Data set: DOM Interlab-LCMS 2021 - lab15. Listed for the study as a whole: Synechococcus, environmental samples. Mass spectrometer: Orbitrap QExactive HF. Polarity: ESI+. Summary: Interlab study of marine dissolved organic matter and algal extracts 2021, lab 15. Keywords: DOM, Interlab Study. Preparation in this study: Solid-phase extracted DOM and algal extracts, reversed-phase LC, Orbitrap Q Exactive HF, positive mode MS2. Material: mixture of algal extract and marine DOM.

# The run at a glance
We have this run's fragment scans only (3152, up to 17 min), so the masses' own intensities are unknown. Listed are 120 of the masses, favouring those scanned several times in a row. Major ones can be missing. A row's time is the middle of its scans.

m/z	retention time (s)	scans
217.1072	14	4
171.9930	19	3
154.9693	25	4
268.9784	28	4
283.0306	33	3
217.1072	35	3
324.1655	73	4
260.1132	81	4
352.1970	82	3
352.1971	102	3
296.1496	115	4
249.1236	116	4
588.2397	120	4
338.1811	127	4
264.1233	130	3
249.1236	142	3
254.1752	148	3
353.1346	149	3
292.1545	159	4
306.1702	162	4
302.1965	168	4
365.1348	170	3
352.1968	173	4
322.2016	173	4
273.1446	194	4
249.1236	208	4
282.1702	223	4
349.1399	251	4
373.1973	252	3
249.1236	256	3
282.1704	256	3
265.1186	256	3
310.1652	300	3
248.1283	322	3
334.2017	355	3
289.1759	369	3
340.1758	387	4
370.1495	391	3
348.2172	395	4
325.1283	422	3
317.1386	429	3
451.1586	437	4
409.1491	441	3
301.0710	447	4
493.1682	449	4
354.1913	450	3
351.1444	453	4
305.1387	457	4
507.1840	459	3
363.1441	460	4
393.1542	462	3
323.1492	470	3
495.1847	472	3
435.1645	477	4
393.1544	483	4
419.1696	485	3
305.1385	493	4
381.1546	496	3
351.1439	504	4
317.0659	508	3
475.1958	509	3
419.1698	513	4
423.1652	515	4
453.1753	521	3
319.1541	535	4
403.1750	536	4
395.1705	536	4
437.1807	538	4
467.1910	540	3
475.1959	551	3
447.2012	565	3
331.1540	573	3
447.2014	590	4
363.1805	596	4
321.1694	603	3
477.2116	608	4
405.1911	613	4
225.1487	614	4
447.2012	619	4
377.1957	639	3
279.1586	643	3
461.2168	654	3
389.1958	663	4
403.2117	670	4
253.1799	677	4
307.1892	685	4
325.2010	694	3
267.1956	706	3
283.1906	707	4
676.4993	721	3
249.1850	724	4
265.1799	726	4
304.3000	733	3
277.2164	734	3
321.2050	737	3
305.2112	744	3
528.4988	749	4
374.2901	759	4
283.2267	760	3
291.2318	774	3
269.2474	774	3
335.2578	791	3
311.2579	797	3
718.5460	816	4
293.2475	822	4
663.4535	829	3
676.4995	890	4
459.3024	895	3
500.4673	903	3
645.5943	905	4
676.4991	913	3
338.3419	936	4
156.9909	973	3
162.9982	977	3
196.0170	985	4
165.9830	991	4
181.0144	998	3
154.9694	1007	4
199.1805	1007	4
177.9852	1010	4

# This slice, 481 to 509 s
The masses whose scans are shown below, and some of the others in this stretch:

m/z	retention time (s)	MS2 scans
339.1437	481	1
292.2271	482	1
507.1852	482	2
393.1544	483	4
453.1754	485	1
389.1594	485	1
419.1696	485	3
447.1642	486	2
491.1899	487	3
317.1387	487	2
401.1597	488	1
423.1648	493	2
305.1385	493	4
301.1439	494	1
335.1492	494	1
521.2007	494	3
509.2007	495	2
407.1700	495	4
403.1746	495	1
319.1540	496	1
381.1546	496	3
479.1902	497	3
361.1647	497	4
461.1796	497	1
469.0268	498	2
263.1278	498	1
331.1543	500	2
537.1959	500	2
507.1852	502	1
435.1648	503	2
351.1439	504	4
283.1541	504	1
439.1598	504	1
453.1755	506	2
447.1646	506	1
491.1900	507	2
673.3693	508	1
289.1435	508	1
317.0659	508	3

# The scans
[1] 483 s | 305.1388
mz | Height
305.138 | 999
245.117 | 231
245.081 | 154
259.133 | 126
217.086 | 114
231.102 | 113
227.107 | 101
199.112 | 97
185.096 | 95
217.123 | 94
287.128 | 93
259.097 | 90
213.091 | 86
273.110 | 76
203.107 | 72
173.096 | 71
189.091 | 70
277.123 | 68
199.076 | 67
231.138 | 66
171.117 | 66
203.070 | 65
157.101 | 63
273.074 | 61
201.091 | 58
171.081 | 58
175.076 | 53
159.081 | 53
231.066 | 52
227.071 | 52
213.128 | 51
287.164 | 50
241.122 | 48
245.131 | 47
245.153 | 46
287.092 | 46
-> The ion is C17H21O5+. (p = 1.00).
Annotated peaks: 305.138 precursor; 287.128 C17H19O4+ (H2O lost); 259.133 C16H19O3+ (CH2O2 lost); 259.097 C15H15O4+ (C2H6O lost); 245.117 C15H17O3+ (C2H4O2 lost); 245.081 C14H13O4+ (C3H8O lost); 241.122 C16H17O2+ (CH2O2 + H2O lost); 231.138 C15H19O2+ (C2H2O3 lost); 231.102 C14H15O3+ (C3H6O2 lost); 231.066 C13H11O4+ (C4H10O lost); 227.107 C15H15O2+ (C2H6O3 lost); 227.071 C14H11O3+; 217.123 C14H17O2+ (C3H4O3 lost); 217.086 C13H13O3+ (C4H8O2 lost); 213.128 C15H17O+ (C2H4O4 lost); 213.091 C14H13O2+ (C3H8O3 lost); 203.107 C13H15O2+; 203.070 C12H11O3+; 201.091 C13H13O2+; 199.112 C14H15O+; 199.076 C13H11O2+; 189.091 C12H13O2+; 185.096 C13H13O+; 175.076 C11H11O2+; 173.096 C12H13O+; 171.117 C13H15+; 171.081 C12H11O+; 159.081 C11H11O+; 157.101 C12H13+

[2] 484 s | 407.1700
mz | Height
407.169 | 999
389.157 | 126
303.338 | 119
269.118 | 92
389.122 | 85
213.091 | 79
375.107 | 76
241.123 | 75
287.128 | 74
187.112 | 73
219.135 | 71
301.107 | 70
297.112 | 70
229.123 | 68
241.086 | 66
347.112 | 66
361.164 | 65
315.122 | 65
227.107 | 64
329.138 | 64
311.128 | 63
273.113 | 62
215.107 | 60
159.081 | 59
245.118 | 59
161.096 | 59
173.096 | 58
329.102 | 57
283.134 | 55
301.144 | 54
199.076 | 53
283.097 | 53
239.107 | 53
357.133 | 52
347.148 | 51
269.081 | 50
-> Likely formula C21H26O8 ([M+H]+, ion C21H27O8+). (p = 0.91).
Annotated peaks: 407.169 precursor; 357.133 C20H21O6+; 329.102 C18H17O6+; 311.128 C19H19O4+; 301.144 C18H21O4+; 301.107 C17H17O5+; 297.112 C18H17O4+; 287.128 C17H19O4+; 283.134 C18H19O3+; 273.113 C16H17O4+; 269.118 C17H17O3+; 245.118 C15H17O3+; 241.123 C16H17O2+; 241.086 C15H13O3+; 239.107 C16H15O2+; 229.123 C15H17O2+; 227.107 C15H15O2+; 215.107 C14H15O2+; 213.091 C14H13O2+; 199.076 C13H11O2+; 187.112 C13H15O+; 173.096 C12H13O+; 161.096 C11H13O+; 159.081 C11H11O+
Chance of each structure for C21H26O8 [M+H]+: Ailantinol A, COC(=O)C(C)C1CC(=O)OC2CC3C(C)=CC(=O)C(O)C3(C)C3C(=O)OCC213, p=0.40; something else, p=0.60

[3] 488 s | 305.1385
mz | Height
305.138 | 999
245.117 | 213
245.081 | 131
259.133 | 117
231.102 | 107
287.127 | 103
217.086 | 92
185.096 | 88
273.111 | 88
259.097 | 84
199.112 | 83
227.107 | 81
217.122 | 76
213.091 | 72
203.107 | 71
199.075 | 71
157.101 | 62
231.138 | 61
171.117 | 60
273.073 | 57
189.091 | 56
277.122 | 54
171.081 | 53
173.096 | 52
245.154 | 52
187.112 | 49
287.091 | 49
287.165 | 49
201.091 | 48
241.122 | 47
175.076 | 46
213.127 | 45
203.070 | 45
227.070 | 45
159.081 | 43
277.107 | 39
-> The ion is C17H21O5+. (p = 1.00).
Annotated peaks: 305.138 precursor; 277.107 C15H17O5+ (C2H4 lost); 259.133 C16H19O3+ (CH2O2 lost); 259.097 C15H15O4+ (C2H6O lost); 245.117 C15H17O3+ (C2H4O2 lost); 245.081 C14H13O4+ (C3H8O lost); 241.122 C16H17O2+ (CH2O2 + H2O lost); 231.138 C15H19O2+ (C2H2O3 lost); 231.102 C14H15O3+ (C3H6O2 lost); 227.107 C15H15O2+ (C2H6O3 lost); 227.070 C14H11O3+; 217.122 C14H17O2+ (C3H4O3 lost); 217.086 C13H13O3+ (C4H8O2 lost); 213.127 C15H17O+ (C2H4O4 lost); 213.091 C14H13O2+ (C3H8O3 lost); 203.107 C13H15O2+; 203.070 C12H11O3+; 201.091 C13H13O2+; 199.112 C14H15O+; 199.075 C13H11O2+; 189.091 C12H13O2+; 187.112 C13H15O+; 185.096 C13H13O+; 175.076 C11H11O2+; 173.096 C12H13O+; 171.117 C13H15+; 171.081 C12H11O+; 159.081 C11H11O+; 157.101 C12H13+

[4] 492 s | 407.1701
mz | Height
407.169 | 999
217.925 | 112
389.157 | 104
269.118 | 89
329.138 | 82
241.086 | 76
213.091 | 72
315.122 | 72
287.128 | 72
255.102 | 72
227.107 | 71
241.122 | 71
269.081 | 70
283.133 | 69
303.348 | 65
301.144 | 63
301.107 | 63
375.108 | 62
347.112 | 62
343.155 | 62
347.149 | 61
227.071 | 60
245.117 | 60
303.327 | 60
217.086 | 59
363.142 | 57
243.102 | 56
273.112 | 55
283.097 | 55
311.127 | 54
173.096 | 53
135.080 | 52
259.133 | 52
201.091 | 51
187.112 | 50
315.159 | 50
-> Likely formula C21H26O8 ([M+H]+, ion C21H27O8+). (p = 0.74).
Annotated peaks: 407.169 precursor; 343.155 C20H23O5+ (CH2O2 + H2O lost); 329.138 C19H21O5+ (C2H6O3 lost); 315.159 C19H23O4+ (C2H4O4 lost); 301.144 C18H21O4+; 301.107 C17H17O5+; 283.133 C18H19O3+; 273.112 C16H17O4+; 269.118 C17H17O3+; 259.133 C16H19O3+; 255.102 C16H15O3+; 245.117 C15H17O3+; 243.102 C15H15O3+; 241.086 C15H13O3+; 227.107 C15H15O2+; 227.071 C14H11O3+; 217.086 C13H13O3+; 213.091 C14H13O2+; 201.091 C13H13O2+; 187.112 C13H15O+; 173.096 C12H13O+; 135.080 C9H11O+

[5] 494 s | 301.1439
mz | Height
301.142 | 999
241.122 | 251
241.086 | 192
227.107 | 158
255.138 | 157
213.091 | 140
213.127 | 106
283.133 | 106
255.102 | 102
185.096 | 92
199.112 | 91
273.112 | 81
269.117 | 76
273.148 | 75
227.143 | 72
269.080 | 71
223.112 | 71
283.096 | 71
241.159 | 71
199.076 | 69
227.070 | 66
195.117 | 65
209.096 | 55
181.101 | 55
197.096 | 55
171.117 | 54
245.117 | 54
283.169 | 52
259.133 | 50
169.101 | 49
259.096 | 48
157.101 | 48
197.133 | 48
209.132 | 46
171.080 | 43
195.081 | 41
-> The ion is C18H21O4+. (p = 1.00).
Annotated peaks: 301.142 precursor; 283.133 C18H19O3+ (H2O lost); 259.133 C16H19O3+ (C2H2O lost); 259.096 C15H15O4+ (C3H6 lost); 255.138 C17H19O2+ (CH2O2 lost); 255.102 C16H15O3+ (C2H6O lost); 245.117 C15H17O3+ (C3H4O lost); 241.122 C16H17O2+ (C2H4O2 lost); 241.086 C15H13O3+ (C3H8O lost); 227.143 C16H19O+ (C2H2O3 lost); 227.107 C15H15O2+ (C3H6O2 lost); 227.070 C14H11O3+ (C4H10O lost); 223.112 C16H15O+ (C2H6O3 lost); 213.127 C15H17O+ (C3H4O3 lost); 213.091 C14H13O2+ (C4H8O2 lost); 209.132 C16H17+ (C2H4O4 lost); 209.096 C15H13O+ (C3H8O3 lost); 199.112 C14H15O+; 199.076 C13H11O2+; 197.133 C15H17+; 197.096 C14H13O+; 195.117 C15H15+; 195.081 C14H11O+; 185.096 C13H13O+; 181.101 C14H13+; 171.117 C13H15+; 171.080 C12H11O+; 169.101 C13H13+; 157.101 C12H13+

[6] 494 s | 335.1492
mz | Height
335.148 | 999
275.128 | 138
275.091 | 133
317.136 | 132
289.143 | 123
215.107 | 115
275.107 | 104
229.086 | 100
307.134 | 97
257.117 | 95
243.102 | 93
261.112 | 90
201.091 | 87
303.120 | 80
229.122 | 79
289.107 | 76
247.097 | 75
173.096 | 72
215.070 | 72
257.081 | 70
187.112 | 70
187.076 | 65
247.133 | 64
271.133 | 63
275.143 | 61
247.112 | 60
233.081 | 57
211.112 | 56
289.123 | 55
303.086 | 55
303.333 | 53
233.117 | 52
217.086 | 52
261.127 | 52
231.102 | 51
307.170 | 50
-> The ion is C18H23O6+. (p = 0.98).
Annotated peaks: 335.148 precursor; 275.128 C16H19O4+ (C2H4O2 lost); 275.091 C15H15O5+ (C3H8O lost); 271.133 C17H19O3+ (CH2O2 + H2O lost); 261.112 C15H17O4+ (C3H6O2 lost); 257.117 C16H17O3+ (C2H6O3 lost); 257.081 C15H13O4+; 247.133 C15H19O3+ (C3H4O3 lost); 247.097 C14H15O4+ (C4H8O2 lost); 243.102 C15H15O3+ (C3H8O3 lost); 233.117 C14H17O3+; 233.081 C13H13O4+; 231.102 C14H15O3+; 229.122 C15H17O2+; 229.086 C14H13O3+; 217.086 C13H13O3+; 215.107 C14H15O2+; 215.070 C13H11O3+; 211.112 C15H15O+; 201.091 C13H13O2+; 187.112 C13H15O+; 187.076 C12H11O2+; 173.096 C12H13O+

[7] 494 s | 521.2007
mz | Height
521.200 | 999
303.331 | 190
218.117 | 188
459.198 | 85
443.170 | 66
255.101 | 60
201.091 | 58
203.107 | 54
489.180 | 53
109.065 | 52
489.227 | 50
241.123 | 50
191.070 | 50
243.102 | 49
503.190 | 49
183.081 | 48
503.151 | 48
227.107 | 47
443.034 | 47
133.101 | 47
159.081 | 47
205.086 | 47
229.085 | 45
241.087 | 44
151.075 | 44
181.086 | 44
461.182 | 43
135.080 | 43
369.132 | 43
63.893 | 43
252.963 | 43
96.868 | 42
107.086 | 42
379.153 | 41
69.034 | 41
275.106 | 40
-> Losses from the precursor: H2O to 503.190. Low-mass fragments fit 135.080 C9H11O+, 133.101 C10H13+, 109.065 C7H9O+, 107.086 C8H11+. Formula: undetermined. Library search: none.

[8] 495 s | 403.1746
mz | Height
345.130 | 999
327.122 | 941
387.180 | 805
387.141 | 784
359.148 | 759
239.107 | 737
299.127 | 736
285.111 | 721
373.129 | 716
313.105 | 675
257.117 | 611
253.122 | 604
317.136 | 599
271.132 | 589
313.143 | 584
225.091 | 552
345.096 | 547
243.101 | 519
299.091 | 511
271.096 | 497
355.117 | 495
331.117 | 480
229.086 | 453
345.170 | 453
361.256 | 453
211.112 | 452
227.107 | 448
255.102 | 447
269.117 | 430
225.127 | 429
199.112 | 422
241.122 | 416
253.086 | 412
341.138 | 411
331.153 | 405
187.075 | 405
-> The ion is C22H27O7+. A better scan would help confirm this.

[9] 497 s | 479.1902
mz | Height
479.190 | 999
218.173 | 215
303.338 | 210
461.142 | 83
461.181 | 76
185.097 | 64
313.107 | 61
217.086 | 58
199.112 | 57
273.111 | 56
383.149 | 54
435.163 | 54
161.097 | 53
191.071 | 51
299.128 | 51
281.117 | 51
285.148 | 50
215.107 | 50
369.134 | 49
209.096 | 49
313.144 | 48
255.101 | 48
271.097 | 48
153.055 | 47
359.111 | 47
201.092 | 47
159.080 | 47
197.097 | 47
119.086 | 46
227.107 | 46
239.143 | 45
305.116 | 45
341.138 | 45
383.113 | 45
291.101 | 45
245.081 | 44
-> Tentative composition C24H31O10+. This ion alone may not settle the call. (p = 0.65).
Annotated peaks: 479.190 precursor; 461.181 C24H29O9+ (H2O lost); 383.149 C22H23O6+; 383.113 C21H19O7+; 369.134 C21H21O6+; 313.144 C19H21O4+; 299.128 C18H19O4+; 285.148 C18H21O3+; 281.117 C18H17O3+; 271.097 C16H15O4+; 245.081 C14H13O4+; 239.143 C17H19O+; 227.107 C15H15O2+; 217.086 C13H13O3+; 215.107 C14H15O2+; 209.096 C15H13O+; 201.092 C13H13O2+; 199.112 C14H15O+; 197.097 C14H13O+; 191.071 C11H11O3+; 185.097 C13H13O+; 161.097 C11H13O+; 159.080 C11H11O+; 153.055 C8H9O3+; 119.086 C9H11+

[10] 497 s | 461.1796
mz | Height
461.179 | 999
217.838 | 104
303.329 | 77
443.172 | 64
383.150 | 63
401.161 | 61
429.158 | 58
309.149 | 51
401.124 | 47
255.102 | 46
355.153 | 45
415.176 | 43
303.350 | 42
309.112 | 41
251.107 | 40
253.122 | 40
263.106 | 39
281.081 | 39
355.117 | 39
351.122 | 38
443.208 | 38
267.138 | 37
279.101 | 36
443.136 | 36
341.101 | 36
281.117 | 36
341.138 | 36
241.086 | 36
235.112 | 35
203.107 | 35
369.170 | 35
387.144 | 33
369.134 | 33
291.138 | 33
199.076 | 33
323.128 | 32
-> The ion is C24H29O9+. A better scan would help confirm this. (p = 0.94).
Annotated peaks: 461.179 precursor; 443.172 C24H27O8+ (H2O lost); 415.176 C23H27O7+ (CH2O2 lost); 401.161 C22H25O7+ (C2H4O2 lost); 401.124 C21H21O8+ (C3H8O lost); 383.150 C22H23O6+ (C2H6O3 lost); 369.170 C22H25O5+ (C2H4O4 lost); 369.134 C21H21O6+ (C3H8O3 lost); 323.128 C20H19O4+; 309.149 C20H21O3+; 281.117 C18H17O3+; 281.081 C17H13O4+; 267.138 C18H19O2+; 255.102 C16H15O3+; 251.107 C17H15O2+; 241.086 C15H13O3+; 235.112 C17H15O+; 203.107 C13H15O2+; 199.076 C13H11O2+

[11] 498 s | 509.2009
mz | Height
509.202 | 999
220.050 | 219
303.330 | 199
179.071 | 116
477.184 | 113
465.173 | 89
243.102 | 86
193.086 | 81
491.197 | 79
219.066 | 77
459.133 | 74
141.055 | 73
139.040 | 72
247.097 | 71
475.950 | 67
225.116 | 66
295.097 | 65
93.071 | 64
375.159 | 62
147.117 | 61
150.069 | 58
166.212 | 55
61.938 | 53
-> Tentative composition C25H33O11+. A better scan would help confirm this.

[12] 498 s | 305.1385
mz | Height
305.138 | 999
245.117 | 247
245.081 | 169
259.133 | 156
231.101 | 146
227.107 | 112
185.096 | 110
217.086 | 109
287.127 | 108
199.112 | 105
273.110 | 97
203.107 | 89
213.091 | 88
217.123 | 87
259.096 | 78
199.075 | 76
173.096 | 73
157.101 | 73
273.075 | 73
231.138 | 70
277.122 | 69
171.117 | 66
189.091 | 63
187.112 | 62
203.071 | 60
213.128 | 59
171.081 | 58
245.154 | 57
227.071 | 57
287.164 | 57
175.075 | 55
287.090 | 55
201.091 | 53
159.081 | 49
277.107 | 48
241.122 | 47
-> The ion is C17H21O5+. (p = 1.00).
Annotated peaks: 305.138 precursor; 259.133 C16H19O3+ (CH2O2 lost); 259.096 C15H15O4+ (C2H6O lost); 245.117 C15H17O3+ (C2H4O2 lost); 245.081 C14H13O4+ (C3H8O lost); 241.122 C16H17O2+ (CH2O2 + H2O lost); 231.138 C15H19O2+ (C2H2O3 lost); 231.101 C14H15O3+ (C3H6O2 lost); 227.107 C15H15O2+ (C2H6O3 lost); 227.071 C14H11O3+; 217.123 C14H17O2+ (C3H4O3 lost); 217.086 C13H13O3+ (C4H8O2 lost); 213.128 C15H17O+ (C2H4O4 lost); 213.091 C14H13O2+ (C3H8O3 lost); 203.107 C13H15O2+; 203.071 C12H11O3+; 201.091 C13H13O2+; 199.112 C14H15O+; 199.075 C13H11O2+; 189.091 C12H13O2+; 187.112 C13H15O+; 185.096 C13H13O+; 175.075 C11H11O2+; 173.096 C12H13O+; 171.117 C13H15+; 171.081 C12H11O+; 159.081 C11H11O+; 157.101 C12H13+

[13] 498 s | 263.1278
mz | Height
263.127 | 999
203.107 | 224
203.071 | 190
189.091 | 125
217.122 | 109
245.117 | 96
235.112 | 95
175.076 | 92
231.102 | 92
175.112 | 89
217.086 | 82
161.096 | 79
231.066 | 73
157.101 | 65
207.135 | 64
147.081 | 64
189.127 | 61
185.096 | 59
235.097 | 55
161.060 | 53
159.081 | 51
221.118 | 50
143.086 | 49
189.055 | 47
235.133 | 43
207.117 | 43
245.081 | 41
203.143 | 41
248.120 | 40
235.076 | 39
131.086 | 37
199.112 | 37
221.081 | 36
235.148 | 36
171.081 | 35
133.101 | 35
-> The ion is C15H19O4+. (p = 1.00).
Annotated peaks: 263.127 precursor; 245.117 C15H17O3+ (H2O lost); 235.133 C14H19O3+ (CO lost); 235.097 C13H15O4+ (C2H4 lost); 231.102 C14H15O3+ (CH4O lost); 221.118 C13H17O3+ (C2H2O lost); 221.081 C12H13O4+ (C3H6 lost); 217.122 C14H17O2+ (CH2O2 lost); 217.086 C13H13O3+ (C2H6O lost); 203.107 C13H15O2+ (C2H4O2 lost); 203.071 C12H11O3+ (C3H8O lost); 199.112 C14H15O+ (CH2O2 + H2O lost); 189.127 C13H17O+ (C2H2O3 lost); 189.091 C12H13O2+ (C3H6O2 lost); 189.055 C11H9O3+ (C4H10O lost); 185.096 C13H13O+ (C2H6O3 lost); 175.112 C12H15O+ (C3H4O3 lost); 175.076 C11H11O2+ (C4H8O2 lost); 171.081 C12H11O+ (C3H8O3 lost); 161.096 C11H13O+; 161.060 C10H9O2+; 159.081 C11H11O+; 157.101 C12H13+; 147.081 C10H11O+; 143.086 C11H11+; 133.101 C10H13+; 131.086 C10H11+

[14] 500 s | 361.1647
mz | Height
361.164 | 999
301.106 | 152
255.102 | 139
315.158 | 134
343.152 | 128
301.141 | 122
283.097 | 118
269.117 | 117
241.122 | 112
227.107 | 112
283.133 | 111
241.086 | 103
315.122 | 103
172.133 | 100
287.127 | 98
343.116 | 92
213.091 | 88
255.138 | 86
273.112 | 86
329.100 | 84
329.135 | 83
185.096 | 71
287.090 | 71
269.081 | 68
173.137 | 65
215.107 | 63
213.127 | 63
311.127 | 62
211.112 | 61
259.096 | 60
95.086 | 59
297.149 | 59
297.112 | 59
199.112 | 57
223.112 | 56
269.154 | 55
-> Likely formula C20H24O6 ([M+H]+, ion C20H25O6+). A better scan would help confirm this. (p = 0.80).
Annotated peaks: 361.164 precursor; 297.149 C19H21O3+ (CH2O2 + H2O lost); 283.133 C18H19O3+ (C2H6O3 lost); 283.097 C17H15O4+; 273.112 C16H17O4+ (C4H8O2 lost); 269.154 C18H21O2+ (C2H4O4 lost); 269.117 C17H17O3+ (C3H8O3 lost); 259.096 C15H15O4+; 255.138 C17H19O2+; 255.102 C16H15O3+; 241.122 C16H17O2+; 241.086 C15H13O3+; 227.107 C15H15O2+; 223.112 C16H15O+; 215.107 C14H15O2+; 213.127 C15H17O+; 213.091 C14H13O2+; 211.112 C15H15O+; 199.112 C14H15O+; 185.096 C13H13O+; 95.086 C7H11+

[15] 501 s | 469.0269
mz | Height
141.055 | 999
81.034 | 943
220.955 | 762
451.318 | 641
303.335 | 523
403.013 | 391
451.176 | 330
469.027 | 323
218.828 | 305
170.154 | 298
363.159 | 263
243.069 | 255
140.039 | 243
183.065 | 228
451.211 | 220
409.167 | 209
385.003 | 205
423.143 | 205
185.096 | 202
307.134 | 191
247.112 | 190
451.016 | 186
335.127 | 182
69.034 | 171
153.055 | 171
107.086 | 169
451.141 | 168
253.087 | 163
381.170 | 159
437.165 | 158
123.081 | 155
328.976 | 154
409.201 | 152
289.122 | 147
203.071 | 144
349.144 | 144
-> Low-mass fragments fit 170.154 C10H20NO+, 153.055 C8H9O3+, 141.055 C7H9O3+, 123.081 C8H11O+, 107.086 C8H11+, 81.034 C5H5O+. Formula: undetermined. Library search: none.

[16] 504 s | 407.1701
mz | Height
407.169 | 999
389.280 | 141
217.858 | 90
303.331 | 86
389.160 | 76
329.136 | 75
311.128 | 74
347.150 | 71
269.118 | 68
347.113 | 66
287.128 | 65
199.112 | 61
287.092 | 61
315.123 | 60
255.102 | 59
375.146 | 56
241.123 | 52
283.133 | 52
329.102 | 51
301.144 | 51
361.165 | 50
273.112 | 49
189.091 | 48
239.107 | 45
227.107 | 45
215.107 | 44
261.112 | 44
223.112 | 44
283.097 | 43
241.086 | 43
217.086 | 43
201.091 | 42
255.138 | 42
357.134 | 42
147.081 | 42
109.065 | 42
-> The ion is C21H27O8+. (p = 0.93).
Annotated peaks: 407.169 precursor; 389.160 C21H25O7+ (H2O lost); 375.146 C20H23O7+ (CH4O lost); 361.165 C20H25O6+ (CH2O2 lost); 357.134 C20H21O6+; 347.150 C19H23O6+ (C2H4O2 lost); 347.113 C18H19O7+ (C3H8O lost); 329.102 C18H17O6+; 315.123 C18H19O5+ (C3H8O3 lost); 311.128 C19H19O4+; 301.144 C18H21O4+; 287.128 C17H19O4+; 287.092 C16H15O5+; 283.133 C18H19O3+; 273.112 C16H17O4+; 269.118 C17H17O3+; 255.138 C17H19O2+; 255.102 C16H15O3+; 241.123 C16H17O2+; 241.086 C15H13O3+; 239.107 C16H15O2+; 227.107 C15H15O2+; 223.112 C16H15O+; 217.086 C13H13O3+; 215.107 C14H15O2+; 201.091 C13H13O2+; 199.112 C14H15O+; 189.091 C12H13O2+; 147.081 C10H11O+; 109.065 C7H9O+

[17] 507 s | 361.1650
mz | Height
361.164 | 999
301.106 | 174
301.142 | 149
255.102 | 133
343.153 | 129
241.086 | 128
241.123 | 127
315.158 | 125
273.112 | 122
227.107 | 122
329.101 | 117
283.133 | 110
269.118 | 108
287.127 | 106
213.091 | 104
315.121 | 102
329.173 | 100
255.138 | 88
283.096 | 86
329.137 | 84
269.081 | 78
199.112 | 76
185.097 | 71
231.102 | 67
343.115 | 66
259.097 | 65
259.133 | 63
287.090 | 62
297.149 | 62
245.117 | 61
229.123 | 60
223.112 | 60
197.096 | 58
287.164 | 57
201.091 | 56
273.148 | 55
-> Likely formula C20H24O6 ([M+H]+, ion C20H25O6+). (p = 0.72).
Annotated peaks: 361.164 precursor; 297.149 C19H21O3+ (CH2O2 + H2O lost); 283.133 C18H19O3+ (C2H6O3 lost); 273.112 C16H17O4+ (C4H8O2 lost); 269.118 C17H17O3+ (C3H8O3 lost); 259.133 C16H19O3+; 259.097 C15H15O4+; 255.138 C17H19O2+; 255.102 C16H15O3+; 245.117 C15H17O3+; 241.123 C16H17O2+; 241.086 C15H13O3+; 231.102 C14H15O3+; 229.123 C15H17O2+; 227.107 C15H15O2+; 223.112 C16H15O+; 213.091 C14H13O2+; 201.091 C13H13O2+; 199.112 C14H15O+; 197.096 C14H13O+; 185.097 C13H13O+

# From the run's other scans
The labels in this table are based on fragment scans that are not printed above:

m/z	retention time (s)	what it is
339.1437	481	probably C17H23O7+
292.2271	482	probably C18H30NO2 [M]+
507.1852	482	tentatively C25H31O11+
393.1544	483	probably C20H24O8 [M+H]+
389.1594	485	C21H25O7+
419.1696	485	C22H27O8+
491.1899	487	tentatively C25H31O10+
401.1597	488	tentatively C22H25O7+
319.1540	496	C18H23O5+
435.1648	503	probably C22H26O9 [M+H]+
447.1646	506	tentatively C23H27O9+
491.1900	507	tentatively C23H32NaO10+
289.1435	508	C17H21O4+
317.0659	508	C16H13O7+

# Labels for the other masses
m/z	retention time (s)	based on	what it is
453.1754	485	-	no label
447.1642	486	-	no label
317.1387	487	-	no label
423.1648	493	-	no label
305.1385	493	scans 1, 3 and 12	C17H21O5+
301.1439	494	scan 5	C18H21O4+
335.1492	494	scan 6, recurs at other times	C18H23O6+ (perhaps background, or a peak's tail)
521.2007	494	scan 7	no label
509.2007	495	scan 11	tentatively C25H33O11+
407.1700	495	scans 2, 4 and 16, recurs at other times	probably C21H26O8 [M+H]+ (perhaps background, or a peak's tail)
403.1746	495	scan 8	probably C22H27O7+
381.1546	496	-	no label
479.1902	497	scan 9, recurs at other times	tentatively C24H31O10+ (perhaps background, or a peak's tail)
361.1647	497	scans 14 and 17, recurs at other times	probably C20H24O6 [M+H]+ (perhaps background, or a peak's tail)
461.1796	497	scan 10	probably C24H29O9+
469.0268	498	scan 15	no label
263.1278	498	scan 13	C15H19O4+
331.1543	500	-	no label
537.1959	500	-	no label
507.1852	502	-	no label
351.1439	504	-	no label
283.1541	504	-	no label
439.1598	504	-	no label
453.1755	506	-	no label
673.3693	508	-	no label